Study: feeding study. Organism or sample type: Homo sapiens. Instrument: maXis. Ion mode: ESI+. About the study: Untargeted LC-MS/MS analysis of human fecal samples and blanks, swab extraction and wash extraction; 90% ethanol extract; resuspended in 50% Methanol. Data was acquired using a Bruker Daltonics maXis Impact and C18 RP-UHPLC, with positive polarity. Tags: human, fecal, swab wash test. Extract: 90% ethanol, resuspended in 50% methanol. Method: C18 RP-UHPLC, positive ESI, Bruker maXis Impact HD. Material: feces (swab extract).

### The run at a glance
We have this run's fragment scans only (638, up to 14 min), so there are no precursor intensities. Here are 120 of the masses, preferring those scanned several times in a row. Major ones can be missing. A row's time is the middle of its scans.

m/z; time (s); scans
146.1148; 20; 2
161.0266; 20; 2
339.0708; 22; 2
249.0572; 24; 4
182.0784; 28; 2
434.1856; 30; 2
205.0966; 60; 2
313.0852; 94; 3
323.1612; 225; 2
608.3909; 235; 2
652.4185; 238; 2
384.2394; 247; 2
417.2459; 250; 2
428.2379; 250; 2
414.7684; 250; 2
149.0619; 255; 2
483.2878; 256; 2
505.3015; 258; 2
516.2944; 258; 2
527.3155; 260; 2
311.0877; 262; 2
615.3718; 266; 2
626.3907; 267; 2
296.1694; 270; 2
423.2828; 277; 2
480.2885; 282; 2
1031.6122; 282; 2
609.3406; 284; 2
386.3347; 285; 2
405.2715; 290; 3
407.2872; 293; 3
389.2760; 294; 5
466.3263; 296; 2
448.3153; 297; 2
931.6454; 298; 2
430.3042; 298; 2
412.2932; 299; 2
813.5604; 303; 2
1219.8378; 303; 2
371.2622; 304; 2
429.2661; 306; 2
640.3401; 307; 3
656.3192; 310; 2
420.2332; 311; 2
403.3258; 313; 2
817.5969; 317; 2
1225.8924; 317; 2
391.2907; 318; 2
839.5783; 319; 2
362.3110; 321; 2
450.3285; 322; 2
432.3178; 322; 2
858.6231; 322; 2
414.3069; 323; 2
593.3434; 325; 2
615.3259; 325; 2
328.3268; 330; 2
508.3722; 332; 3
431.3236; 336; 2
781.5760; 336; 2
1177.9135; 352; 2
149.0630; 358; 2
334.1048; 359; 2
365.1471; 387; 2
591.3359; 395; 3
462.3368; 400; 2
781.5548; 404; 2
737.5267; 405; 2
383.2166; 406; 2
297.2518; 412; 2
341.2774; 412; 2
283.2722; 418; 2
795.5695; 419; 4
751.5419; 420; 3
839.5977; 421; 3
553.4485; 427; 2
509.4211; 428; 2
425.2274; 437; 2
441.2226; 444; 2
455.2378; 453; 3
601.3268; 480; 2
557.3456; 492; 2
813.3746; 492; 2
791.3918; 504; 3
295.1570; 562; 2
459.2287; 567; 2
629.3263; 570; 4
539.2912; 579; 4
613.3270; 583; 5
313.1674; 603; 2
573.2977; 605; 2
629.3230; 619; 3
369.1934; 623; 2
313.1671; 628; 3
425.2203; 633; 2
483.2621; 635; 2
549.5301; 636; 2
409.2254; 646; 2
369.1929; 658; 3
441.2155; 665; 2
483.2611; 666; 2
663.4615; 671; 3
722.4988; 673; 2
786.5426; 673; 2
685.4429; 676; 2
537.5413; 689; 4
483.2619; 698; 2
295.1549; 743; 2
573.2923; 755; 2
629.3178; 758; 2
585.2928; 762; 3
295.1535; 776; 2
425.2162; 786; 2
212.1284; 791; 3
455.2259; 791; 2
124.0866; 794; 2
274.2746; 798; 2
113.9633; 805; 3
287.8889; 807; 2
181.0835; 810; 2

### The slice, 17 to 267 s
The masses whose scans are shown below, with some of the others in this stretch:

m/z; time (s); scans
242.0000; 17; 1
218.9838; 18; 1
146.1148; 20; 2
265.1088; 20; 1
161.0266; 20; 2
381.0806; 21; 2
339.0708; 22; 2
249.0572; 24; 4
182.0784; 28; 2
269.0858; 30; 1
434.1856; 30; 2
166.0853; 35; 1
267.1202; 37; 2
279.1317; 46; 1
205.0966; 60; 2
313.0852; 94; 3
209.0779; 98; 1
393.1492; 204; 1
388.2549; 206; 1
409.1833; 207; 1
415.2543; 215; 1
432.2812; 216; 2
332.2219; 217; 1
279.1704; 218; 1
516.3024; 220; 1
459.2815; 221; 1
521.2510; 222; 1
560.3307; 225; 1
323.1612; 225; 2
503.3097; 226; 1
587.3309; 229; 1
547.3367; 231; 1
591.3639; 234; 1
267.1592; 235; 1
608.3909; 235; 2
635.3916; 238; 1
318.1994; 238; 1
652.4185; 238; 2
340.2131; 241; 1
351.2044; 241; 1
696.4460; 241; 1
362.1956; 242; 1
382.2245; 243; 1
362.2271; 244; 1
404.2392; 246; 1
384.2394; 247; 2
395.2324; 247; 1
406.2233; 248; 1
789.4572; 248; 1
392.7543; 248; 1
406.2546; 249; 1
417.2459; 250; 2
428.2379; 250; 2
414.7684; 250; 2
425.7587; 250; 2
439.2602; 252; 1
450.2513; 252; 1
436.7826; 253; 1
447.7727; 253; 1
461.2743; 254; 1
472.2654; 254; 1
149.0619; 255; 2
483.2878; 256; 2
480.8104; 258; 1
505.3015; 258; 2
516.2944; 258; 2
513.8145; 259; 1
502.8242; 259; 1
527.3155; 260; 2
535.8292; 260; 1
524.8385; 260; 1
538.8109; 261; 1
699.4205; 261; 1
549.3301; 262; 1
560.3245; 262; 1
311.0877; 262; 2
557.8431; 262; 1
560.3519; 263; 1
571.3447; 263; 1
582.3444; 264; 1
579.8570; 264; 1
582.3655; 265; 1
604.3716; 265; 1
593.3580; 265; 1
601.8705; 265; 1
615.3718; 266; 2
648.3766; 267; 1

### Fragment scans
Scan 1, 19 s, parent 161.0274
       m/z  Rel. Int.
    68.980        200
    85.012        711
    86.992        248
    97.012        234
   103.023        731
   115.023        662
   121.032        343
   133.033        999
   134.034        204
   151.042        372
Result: Ion formula probably C6H9O3S+. (p = 0.71).
Peak formulas, by exact mass: 68.980 = C3HS+ (loss of C3H8O3); 85.012 = C4H5S+ (loss of C2H4O3); 97.012 = C5H5S+ (loss of CH2O2 + H2O); 103.023 = C4H7OS+ (loss of C2H2O2); 115.023 = C5H7OS+ (loss of CH2O2); 133.033 = C5H9O2S+ (loss of CO)

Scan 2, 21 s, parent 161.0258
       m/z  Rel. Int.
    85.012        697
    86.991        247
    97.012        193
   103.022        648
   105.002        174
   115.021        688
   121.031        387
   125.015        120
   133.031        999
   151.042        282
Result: Ion formula probably C6H9O3S+. (p = 0.71).
Peak formulas, by exact mass: 85.012 = C4H5S+ (loss of C2H4O3); 86.991 = C3H3OS+ (loss of C3H6O2); 97.012 = C5H5S+ (loss of CH2O2 + H2O); 103.022 = C4H7OS+ (loss of C2H2O2); 105.002 = C3H5O2S+ (loss of C3H4O); 115.021 = C5H7OS+ (loss of CH2O2); 133.031 = C5H9O2S+ (loss of CO)

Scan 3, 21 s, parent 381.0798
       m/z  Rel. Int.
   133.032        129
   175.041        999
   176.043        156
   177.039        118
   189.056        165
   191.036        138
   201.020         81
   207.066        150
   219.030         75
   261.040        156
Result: Candidate ion formulas, none certain: C12H22NaO10S+ 0.11. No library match.

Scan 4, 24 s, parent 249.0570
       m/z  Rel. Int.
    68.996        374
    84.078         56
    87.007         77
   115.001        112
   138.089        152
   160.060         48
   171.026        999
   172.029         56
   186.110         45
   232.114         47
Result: Small ions: 115.001 C4H3O4+, 87.007 C3H3O3+. No confident formula. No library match.

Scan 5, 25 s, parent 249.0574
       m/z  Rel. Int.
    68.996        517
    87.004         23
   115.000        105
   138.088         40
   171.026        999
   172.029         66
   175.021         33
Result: Candidate ion formulas, none certain: C7H14NaO8+ 0.16. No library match.

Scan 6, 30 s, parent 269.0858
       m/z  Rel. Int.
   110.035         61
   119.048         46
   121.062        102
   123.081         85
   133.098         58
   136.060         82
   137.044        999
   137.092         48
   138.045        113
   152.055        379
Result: Tentatively Inosine, O=c1nc[nH]c2c1ncn2C1OC(CO)C(O)C1O or a related isomer (C10H12N4O5, [M+H]+). (p = 0.60).
Peak formulas, by exact mass: 110.035 = C4H4N3O+; 119.048 = C8H7O+; 121.062 = C3H9N2O3+; 136.060 = C4H10NO4+; 152.055 = C4H10NO5+
Chance of each structure for C10H12N4O5 [M+H]+: Inosine, O=c1nc[nH]c2c1ncn2C1OC(CO)C(O)C1O, p=36%; Allopurinol riboside, OCC1OC(n2ncc3c(O)ncnc32)C(O)C1O, p=23%; not listed, p=41%

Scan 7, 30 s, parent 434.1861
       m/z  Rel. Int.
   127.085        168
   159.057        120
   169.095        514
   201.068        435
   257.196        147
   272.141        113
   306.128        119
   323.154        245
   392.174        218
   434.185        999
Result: Likely formula C17H31N5O4S2 ([M+H]+, ion C17H32N5O4S2+). (p = 0.85). Likely class: Carboxylic acids and derivatives.
Peak formulas, by exact mass: 257.196 = C12H25N4O2+; 434.185 = C17H32N5O4S2+ (precursor)

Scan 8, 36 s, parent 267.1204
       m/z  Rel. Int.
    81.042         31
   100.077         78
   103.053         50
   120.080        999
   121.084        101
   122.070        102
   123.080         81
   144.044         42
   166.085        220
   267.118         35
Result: No confident formula. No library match.

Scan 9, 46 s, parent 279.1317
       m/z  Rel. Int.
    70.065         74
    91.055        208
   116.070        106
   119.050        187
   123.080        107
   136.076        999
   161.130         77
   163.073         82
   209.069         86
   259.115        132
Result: Tentatively tyrosyl-proline, NC(Cc1ccc(O)cc1)C(=O)N1CCCC1C(=O)O or a related isomer (C14H18N2O4, [M+H]+). (p = 0.58). Likely class: Carboxylic acids and derivatives.
Peak formulas, by exact mass: 70.065 = C4H8N+; 91.055 = C7H7+; 116.070 = C5H10NO2+; 119.050 = C8H7O+; 136.076 = C8H10NO+; 163.073 = C5H11N2O4+

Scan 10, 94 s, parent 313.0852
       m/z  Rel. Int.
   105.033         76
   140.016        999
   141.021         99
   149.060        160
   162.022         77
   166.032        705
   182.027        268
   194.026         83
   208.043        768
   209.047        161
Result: [M+H]+ of C13H16N2O5S, probably Acetaminophen mercapturate, CC(=O)Nc1ccc(O)c(SCC(NC(C)=O)C(=O)O)c1. (p = 0.77). Likely class: Carboxylic acids and derivatives.
Peak formulas, by exact mass: 105.033 = C7H5O+; 140.016 = C6H6NOS+; 149.060 = C9H9O2+; 162.022 = C5H8NO3S+ from *SCC(NC(C)=O)C(=O)O; 166.032 = C8H8NOS+; 182.027 = C8H8NO2S+ from *Sc1cc(NC(C)=O)ccc1O; 208.043 = C10H10NO2S+
Chance of each structure for C13H16N2O5S [M+H]+: Acetaminophen mercapturate, CC(=O)Nc1ccc(O)c(SCC(NC(C)=O)C(=O)O)c1, p=77%; not listed, p=23%

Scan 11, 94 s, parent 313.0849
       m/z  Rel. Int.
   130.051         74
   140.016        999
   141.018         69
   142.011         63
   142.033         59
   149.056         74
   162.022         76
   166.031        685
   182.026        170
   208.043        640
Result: [M+H]+ of C13H16N2O5S, probably Acetaminophen mercapturate, CC(=O)Nc1ccc(O)c(SCC(NC(C)=O)C(=O)O)c1. (p = 0.78). Likely class: Carboxylic acids and derivatives.
Peak formulas, by exact mass: 130.051 = C5H8NO3+ from *CC(NC(C)=O)C(=O)O; 140.016 = C6H6NOS+; 142.033 = C6H8NOS+; 149.056 = C4H9N2O4+; 162.022 = C5H8NO3S+ from *SCC(NC(C)=O)C(=O)O; 166.031 = C8H8NOS+; 208.043 = C10H10NO2S+
Chance of each structure for C13H16N2O5S [M+H]+: Acetaminophen mercapturate, CC(=O)Nc1ccc(O)c(SCC(NC(C)=O)C(=O)O)c1, p=78%; not listed, p=22%

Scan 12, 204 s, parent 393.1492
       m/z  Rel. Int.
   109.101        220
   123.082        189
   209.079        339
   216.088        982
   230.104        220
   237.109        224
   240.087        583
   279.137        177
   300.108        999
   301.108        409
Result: [M+H]+ of C16H20N6O6; best candidate, uncertain: COC(=O)NC(C(=O)OC)C(O)Cc1c(C)nc2n(C)c3nc[nH]c3c(=O)n12. This scan alone may not settle the call. (p = 0.61).
Peak formulas, by exact mass: 109.101 = C8H13+; 300.108 = C14H14N5O3+ (loss of C2H7NO3)
Chance of each structure for C16H20N6O6 [M+H]+: COC(=O)NC(C(=O)OC)C(O)Cc1c(C)nc2n(C)c3nc[nH]c3c(=O)n12, p=61%; not listed, p=39%

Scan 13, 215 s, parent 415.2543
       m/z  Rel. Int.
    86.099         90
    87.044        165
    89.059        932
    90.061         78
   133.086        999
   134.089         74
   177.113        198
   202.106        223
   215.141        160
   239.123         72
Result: [M+H]+ of C18H38O10, probably Nonaethylene glycol, OCCOCCOCCOCCOCCOCCOCCOCCOCCO. (p = 0.78).
Peak formulas, by exact mass: 87.044 = C4H7O2+; 89.059 = C4H9O2+ from *CCOCCO; 133.086 = C6H13O3+ from *CCOCCOCCO; 177.113 = C8H17O4+ from *CCOCCOCCOCCO
Chance of each structure for C18H38O10 [M+H]+: Nonaethylene glycol, OCCOCCOCCOCCOCCOCCOCCOCCOCCO, p=78%; not listed, p=22%

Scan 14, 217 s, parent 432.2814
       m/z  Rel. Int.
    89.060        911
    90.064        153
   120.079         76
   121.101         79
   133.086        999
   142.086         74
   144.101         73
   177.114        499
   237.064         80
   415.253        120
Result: Appears at about the same time as scan 13, and together they fit one molecule, C18H38O10, as [M+H]+ there and [M+NH4]+ here. [M+NH4]+ of C18H38O10, probably Nonaethylene glycol, OCCOCCOCCOCCOCCOCCOCCOCCOCCO. (p = 0.84). Likely class: Organooxygen compounds.
Peak formulas, by exact mass: 89.060 = C4H9O2+ from *CCOCCO; 121.101 = C9H13+; 133.086 = C6H13O3+ from *CCOCCOCCO; 177.114 = C8H17O4+ from *CCOCCOCCOCCO; 415.253 = C18H39O10+ (loss of NH3)
Chance of each structure for C18H38O10 [M+NH4]+: Nonaethylene glycol, OCCOCCOCCOCCOCCOCCOCCOCCOCCO, p=84%; not listed, p=16%

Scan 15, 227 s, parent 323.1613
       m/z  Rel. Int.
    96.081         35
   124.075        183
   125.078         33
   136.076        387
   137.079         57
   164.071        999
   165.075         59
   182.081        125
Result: Ion formula probably C16H23N2O5+. (p = 0.51).
Peak formulas, by exact mass: 124.075 = C7H10NO+; 136.076 = C8H10NO+; 164.071 = C9H10NO2+; 182.081 = C9H12NO3+

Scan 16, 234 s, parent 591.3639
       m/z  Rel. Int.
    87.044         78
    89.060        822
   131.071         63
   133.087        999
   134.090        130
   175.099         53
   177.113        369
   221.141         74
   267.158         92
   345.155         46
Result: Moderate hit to HO-PEG13-OH, OCCOCCOCCOCCOCCOCCOCCOCCOCCOCCOCCOCCOCCO; C26H54O14 as [M+H]+. The formula is firmer than the structure.
Peak formulas, by exact mass: 87.044 = C4H7O2+; 89.060 = C4H9O2+; 131.071 = C6H11O3+; 133.087 = C6H13O3+; 177.113 = C8H17O4+; 221.141 = C10H21O5+

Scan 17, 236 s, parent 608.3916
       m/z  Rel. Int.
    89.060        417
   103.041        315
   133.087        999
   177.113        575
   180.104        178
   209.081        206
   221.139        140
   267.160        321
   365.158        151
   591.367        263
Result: Appears at about the same time as scan 16, and together they fit one molecule, C26H54O14, as [M+H]+ there and [M+NH4]+ here. [M+NH4]+ of C26H54O14, probably HO-PEG13-OH, OCCOCCOCCOCCOCCOCCOCCOCCOCCOCCOCCOCCOCCO. (p = 0.80). Likely class: Organooxygen compounds. This scan alone may not settle the call.
Peak formulas, by exact mass: 89.060 = C4H9O2+ from *CCOCCO; 103.041 = C4H7O3+; 133.087 = C6H13O3+ from *CCOCCOCCO; 177.113 = C8H17O4+ from *CCOCCOCCOCCO; 221.139 = C10H21O5+ from *CCOCCOCCOCCOCCO; 267.160 = C15H23O4+
Chance of each structure for C26H54O14 [M+NH4]+: HO-PEG13-OH, OCCOCCOCCOCCOCCOCCOCCOCCOCCOCCOCCOCCOCCO, p=80%; not listed, p=20%

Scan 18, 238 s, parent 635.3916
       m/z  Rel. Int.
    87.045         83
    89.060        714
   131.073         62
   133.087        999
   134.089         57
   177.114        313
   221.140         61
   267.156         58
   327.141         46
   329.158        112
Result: [M+H]+ of C28H58O15, probably HO-PEG14-OH, OCCOCCOCCOCCOCCOCCOCCOCCOCCOCCOCCOCCOCCOCCO. (p = 0.79). Likely class: Organooxygen compounds.
Peak formulas, by exact mass: 87.045 = C4H7O2+; 89.060 = C4H9O2+ from *CCOCCO; 133.087 = C6H13O3+ from *CCOCCOCCO; 221.140 = C10H21O5+ from *CCOCCOCCOCCOCCO; 329.158 = C16H25O7+
Chance of each structure for C28H58O15 [M+H]+: HO-PEG14-OH, OCCOCCOCCOCCOCCOCCOCCOCCOCCOCCOCCOCCOCCOCCO, p=79%; not listed, p=21%

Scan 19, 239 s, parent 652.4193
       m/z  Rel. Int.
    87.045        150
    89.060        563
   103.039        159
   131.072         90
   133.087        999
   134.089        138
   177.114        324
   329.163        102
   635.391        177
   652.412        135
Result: Comes out with scan 18, and together they fit one molecule, C28H58O15, as [M+H]+ there and [M+NH4]+ here. From this scan alone: Ion formula probably C32H62NO12+. This spectrum alone may not be enough to confirm it. (p = 0.74).
Peak formulas, by exact mass: 87.045 = C4H7O2+; 89.060 = C4H9O2+; 103.039 = C4H7O3+; 131.072 = C6H11O3+; 133.087 = C6H13O3+

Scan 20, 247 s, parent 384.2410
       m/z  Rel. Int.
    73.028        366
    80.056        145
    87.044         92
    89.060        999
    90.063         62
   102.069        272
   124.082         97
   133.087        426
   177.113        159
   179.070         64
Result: Small ions: 89.060 C4H9O2+, 87.044 C4H7O2+, 73.028 C3H5O2+. No confident formula. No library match.

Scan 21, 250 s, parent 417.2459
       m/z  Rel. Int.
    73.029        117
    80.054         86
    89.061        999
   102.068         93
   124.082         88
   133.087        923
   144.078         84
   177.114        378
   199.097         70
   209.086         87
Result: Likely magnesium adduct ion: MgC13H37N4O9+. (p = 0.59)

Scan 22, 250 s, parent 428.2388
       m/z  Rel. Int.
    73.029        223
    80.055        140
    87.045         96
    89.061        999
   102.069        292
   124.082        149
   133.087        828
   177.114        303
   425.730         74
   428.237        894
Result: Small ions: 89.061 C4H9O2+, 87.045 C4H7O2+, 73.029 C3H5O2+. No confident formula. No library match.

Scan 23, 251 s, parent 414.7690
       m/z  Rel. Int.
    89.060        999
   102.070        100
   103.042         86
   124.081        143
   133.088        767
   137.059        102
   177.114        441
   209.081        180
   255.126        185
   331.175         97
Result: Small ions: 89.060 C4H9O2+. No confident formula. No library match.

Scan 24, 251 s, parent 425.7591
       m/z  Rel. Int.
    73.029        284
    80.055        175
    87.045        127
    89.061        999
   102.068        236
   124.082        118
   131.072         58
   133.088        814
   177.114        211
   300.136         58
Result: Small ions: 89.061 C4H9O2+, 87.045 C4H7O2+, 73.029 C3H5O2+. No confident formula. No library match.

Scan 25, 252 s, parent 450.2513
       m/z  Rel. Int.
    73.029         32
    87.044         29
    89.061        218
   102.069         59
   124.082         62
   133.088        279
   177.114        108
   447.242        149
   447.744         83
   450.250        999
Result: Small ions: 89.061 C4H9O2+, 87.044 C4H7O2+, 73.029 C3H5O2+. No confident formula. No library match.

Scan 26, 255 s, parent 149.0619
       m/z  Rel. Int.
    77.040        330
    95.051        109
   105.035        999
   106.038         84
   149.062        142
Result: Candidate ion formulas, none certain: C6H13O2S+ 0.13. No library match.

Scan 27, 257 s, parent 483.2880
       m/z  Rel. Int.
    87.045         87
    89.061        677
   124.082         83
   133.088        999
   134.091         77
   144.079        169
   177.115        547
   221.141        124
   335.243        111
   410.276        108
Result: Small ions: 89.061 C4H9O2+, 87.045 C4H7O2+. No confident formula. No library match.

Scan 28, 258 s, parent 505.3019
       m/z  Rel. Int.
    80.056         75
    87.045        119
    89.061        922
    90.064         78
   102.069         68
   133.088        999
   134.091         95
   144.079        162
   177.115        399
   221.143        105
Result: Small ions: 89.061 C4H9O2+, 87.045 C4H7O2+. No confident formula. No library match.

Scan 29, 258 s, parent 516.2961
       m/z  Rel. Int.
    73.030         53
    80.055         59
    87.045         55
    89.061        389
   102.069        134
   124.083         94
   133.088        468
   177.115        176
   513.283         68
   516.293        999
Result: Small ions: 89.061 C4H9O2+, 87.045 C4H7O2+, 73.030 C3H5O2+. No confident formula. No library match.

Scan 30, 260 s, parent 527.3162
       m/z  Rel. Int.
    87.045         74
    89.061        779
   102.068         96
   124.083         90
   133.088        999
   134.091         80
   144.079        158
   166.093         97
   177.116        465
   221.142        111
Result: Small ions: 89.061 C4H9O2+, 87.045 C4H7O2+. No confident formula. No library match.

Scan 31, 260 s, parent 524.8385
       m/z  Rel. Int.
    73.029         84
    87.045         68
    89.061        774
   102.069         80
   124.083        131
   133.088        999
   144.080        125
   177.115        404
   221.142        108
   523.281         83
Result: Small ions: 89.061 C4H9O2+, 87.045 C4H7O2+, 73.029 C3H5O2+. No confident formula. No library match.

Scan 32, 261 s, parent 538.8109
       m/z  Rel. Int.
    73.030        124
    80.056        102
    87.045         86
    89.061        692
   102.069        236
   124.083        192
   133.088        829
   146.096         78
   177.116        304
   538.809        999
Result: Small ions: 89.061 C4H9O2+, 87.045 C4H7O2+, 73.030 C3H5O2+. No confident formula. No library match.

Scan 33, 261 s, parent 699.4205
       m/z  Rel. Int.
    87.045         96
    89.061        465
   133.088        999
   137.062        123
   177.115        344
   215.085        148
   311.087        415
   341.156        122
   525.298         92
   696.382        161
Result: Small ions: 89.061 C4H9O2+, 87.045 C4H7O2+. No confident formula. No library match.

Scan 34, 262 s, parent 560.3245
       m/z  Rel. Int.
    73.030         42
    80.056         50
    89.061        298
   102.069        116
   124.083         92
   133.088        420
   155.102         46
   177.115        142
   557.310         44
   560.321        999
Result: Small ions: 89.061 C4H9O2+, 73.030 C3H5O2+. No confident formula. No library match.

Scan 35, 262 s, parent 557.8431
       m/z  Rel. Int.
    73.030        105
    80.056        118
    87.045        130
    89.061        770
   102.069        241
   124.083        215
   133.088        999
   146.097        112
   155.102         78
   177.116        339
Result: Small ions: 89.061 C4H9O2+, 87.045 C4H7O2+. No confident formula. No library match.

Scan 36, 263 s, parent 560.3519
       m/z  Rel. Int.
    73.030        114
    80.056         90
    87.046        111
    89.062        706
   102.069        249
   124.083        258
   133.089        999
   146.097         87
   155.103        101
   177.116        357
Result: Small ions: 146.097 C10H12N+, 73.030 C3H5O2+. No confident formula. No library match.

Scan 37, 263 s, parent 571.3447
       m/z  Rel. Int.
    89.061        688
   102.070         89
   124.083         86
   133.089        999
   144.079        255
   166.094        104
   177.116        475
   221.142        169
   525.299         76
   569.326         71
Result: Small ions: 89.061 C4H9O2+. No confident formula. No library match.

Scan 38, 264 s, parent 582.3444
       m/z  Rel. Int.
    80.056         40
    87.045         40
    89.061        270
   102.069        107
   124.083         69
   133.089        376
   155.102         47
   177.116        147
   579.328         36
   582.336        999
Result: Small ions: 89.061 C4H9O2+, 87.045 C4H7O2+. No confident formula. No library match.

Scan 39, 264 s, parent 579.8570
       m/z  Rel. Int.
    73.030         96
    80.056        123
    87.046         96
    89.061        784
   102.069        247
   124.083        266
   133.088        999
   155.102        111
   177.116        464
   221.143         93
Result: Small ions: 89.061 C4H9O2+, 73.030 C3H5O2+. No confident formula. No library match.

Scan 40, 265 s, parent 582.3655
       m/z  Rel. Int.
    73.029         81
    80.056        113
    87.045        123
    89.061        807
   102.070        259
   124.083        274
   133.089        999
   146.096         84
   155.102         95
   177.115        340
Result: Ion formula probably C31H52NO9+. This scan alone may not settle the call. (p = 0.72).
Peak formulas, by exact mass: 73.029 = C3H5O2+; 87.045 = C4H7O2+; 146.096 = C10H12N+

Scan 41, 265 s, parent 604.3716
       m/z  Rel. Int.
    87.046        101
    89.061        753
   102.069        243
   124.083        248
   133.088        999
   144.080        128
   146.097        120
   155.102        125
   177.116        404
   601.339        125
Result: Small ions: 146.097 C10H12N+, 89.061 C4H9O2+, 87.046 C4H7O2+. No confident formula. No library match.

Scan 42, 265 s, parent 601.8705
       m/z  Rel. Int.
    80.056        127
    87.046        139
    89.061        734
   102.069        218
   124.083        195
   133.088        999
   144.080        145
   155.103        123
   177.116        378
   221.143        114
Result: Small ions: 89.061 C4H9O2+. No confident formula. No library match.

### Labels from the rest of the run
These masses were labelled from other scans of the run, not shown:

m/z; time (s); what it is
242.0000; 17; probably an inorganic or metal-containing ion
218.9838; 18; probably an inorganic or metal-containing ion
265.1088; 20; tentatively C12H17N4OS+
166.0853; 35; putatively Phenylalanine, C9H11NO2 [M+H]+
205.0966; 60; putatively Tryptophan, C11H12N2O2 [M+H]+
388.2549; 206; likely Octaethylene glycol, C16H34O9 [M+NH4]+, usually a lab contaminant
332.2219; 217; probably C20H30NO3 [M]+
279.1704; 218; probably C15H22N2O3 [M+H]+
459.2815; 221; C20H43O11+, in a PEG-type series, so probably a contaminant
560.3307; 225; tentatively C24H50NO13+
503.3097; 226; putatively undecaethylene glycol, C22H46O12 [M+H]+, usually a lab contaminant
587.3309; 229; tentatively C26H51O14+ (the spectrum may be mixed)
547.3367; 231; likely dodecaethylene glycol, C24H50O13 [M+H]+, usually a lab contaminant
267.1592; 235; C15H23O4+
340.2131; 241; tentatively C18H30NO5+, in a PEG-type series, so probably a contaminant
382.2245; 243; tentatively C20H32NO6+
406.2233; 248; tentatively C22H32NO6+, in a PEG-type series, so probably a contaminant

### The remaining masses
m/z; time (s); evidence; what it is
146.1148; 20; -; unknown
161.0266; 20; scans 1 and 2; tentatively C6H9O3S+
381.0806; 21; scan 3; unknown
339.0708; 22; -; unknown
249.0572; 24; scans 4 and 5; unknown
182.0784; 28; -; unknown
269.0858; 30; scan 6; tentatively Inosine or an isomer, C10H12N4O5 [M+H]+
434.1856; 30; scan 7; probably C17H31N5O4S2 [M+H]+
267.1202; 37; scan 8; unknown
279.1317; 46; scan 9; tentatively tyrosyl-proline or an isomer, C14H18N2O4 [M+H]+
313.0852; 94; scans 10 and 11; likely Acetaminophen mercapturate, C13H16N2O5S [M+H]+
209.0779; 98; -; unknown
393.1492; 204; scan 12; tentatively COC(=O)NC(C(=O)OC)C(O)Cc1c(C)nc2n(C)c3nc[nH]c3c(=O)n12, C16H20N6O6 [M+H]+
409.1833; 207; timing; probably [M+K]+ of the molecule that gives 388.2549 (likely Octaethylene glycol), usually a lab contaminant
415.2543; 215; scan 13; likely Nonaethylene glycol, C18H38O10 [M+H]+, usually a lab contaminant
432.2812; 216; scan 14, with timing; probably [M+NH4]+ of the molecule that gives 415.2543 (likely Nonaethylene glycol), usually a lab contaminant
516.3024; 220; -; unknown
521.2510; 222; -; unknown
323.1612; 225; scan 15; tentatively C16H23N2O5+
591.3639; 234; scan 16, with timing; probably [M+H]+ of the molecule that gives 608.3909 (likely HO-PEG13-OH), usually a lab contaminant
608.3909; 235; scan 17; likely HO-PEG13-OH, C26H54O14 [M+NH4]+, usually a lab contaminant
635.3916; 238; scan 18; likely HO-PEG14-OH, C28H58O15 [M+H]+, usually a lab contaminant
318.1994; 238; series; probably a PEG-type polymer or detergent, in a series with steps of C2H4O
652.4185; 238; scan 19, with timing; tentatively C32H62NO12+, though it may just be [M+NH4]+ of the molecule that gives 635.3916 (likely HO-PEG14-OH), usually a lab contaminant
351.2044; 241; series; probably a PEG-type polymer or detergent, in a series with steps of C2H4O
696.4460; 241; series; probably a PEG-type polymer or detergent, in a series with steps of C2H4O
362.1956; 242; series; probably a PEG-type polymer or detergent, in a series with steps of C2H4O
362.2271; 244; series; probably a PEG-type polymer or detergent, in a series with steps of C2H4O
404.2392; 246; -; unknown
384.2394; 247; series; probably a PEG-type polymer or detergent, in a series with steps of C2H4O
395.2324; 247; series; probably a PEG-type polymer or detergent, in a series with steps of C2H4O
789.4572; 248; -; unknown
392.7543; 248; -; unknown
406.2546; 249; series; probably a PEG-type polymer or detergent, in a series with steps of C2H4O
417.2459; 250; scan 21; probably a magnesium adduct ion, in a PEG-type series, so probably a contaminant
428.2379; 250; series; probably a PEG-type polymer or detergent, in a series with steps of C2H4O
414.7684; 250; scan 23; unknown
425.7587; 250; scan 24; unknown
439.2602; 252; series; probably a PEG-type polymer or detergent, in a series with steps of C2H4O
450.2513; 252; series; probably a PEG-type polymer or detergent, in a series with steps of C2H4O
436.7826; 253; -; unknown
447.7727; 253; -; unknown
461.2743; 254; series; probably a PEG-type polymer or detergent, in a series with steps of C2H4O
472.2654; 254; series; probably a PEG-type polymer or detergent, in a series with steps of C2H4O
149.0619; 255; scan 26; unknown
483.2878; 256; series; probably a PEG-type polymer or detergent, in a series with steps of C2H4O
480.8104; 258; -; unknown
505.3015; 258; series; probably a PEG-type polymer or detergent, in a series with steps of C2H4O
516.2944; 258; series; probably a PEG-type polymer or detergent, in a series with steps of C2H4O
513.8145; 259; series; probably a PEG-type polymer or detergent, in a series with steps of C2H4O
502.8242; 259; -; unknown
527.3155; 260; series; probably a PEG-type polymer or detergent, in a series with steps of C2H4O
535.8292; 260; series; probably a PEG-type polymer or detergent, in a series with steps of C2H4O
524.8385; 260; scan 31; unknown
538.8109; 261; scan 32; unknown
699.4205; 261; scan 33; unknown
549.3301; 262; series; probably a PEG-type polymer or detergent, in a series with steps of C2H4O
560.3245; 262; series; probably a PEG-type polymer or detergent, in a series with steps of C2H4O
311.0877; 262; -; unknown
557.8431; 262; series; probably a PEG-type polymer or detergent, in a series with steps of C2H4O
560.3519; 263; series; probably a PEG-type polymer or detergent, in a series with steps of C2H4O
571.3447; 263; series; probably a PEG-type polymer or detergent, in a series with steps of C2H4O
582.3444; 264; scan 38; unknown
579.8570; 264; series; probably a PEG-type polymer or detergent, in a series with steps of C2H4O
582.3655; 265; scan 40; tentatively C31H52NO9+, in a PEG-type series, so probably a contaminant
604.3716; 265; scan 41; unknown
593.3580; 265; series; probably a PEG-type polymer or detergent, in a series with steps of C2H4O
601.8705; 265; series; probably a PEG-type polymer or detergent, in a series with steps of C2H4O
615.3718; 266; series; probably a PEG-type polymer or detergent, in a series with steps of C2H4O
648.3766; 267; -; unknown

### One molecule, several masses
- At 206 s, 2 masses probably come from one molecule, likely Octaethylene glycol (C16H34O9), usually a lab contaminant: 388.2549 [M+NH4]+ and 409.1833 [M+K]+.
- At 215 s, 2 masses probably come from one molecule, likely Nonaethylene glycol (C18H38O10), usually a lab contaminant: 415.2543 [M+H]+ and 432.2812 [M+NH4]+.
- At 235 s, 2 masses probably come from one molecule, likely HO-PEG13-OH (C26H54O14), usually a lab contaminant: 608.3909 [M+NH4]+ and 591.3639 [M+H]+.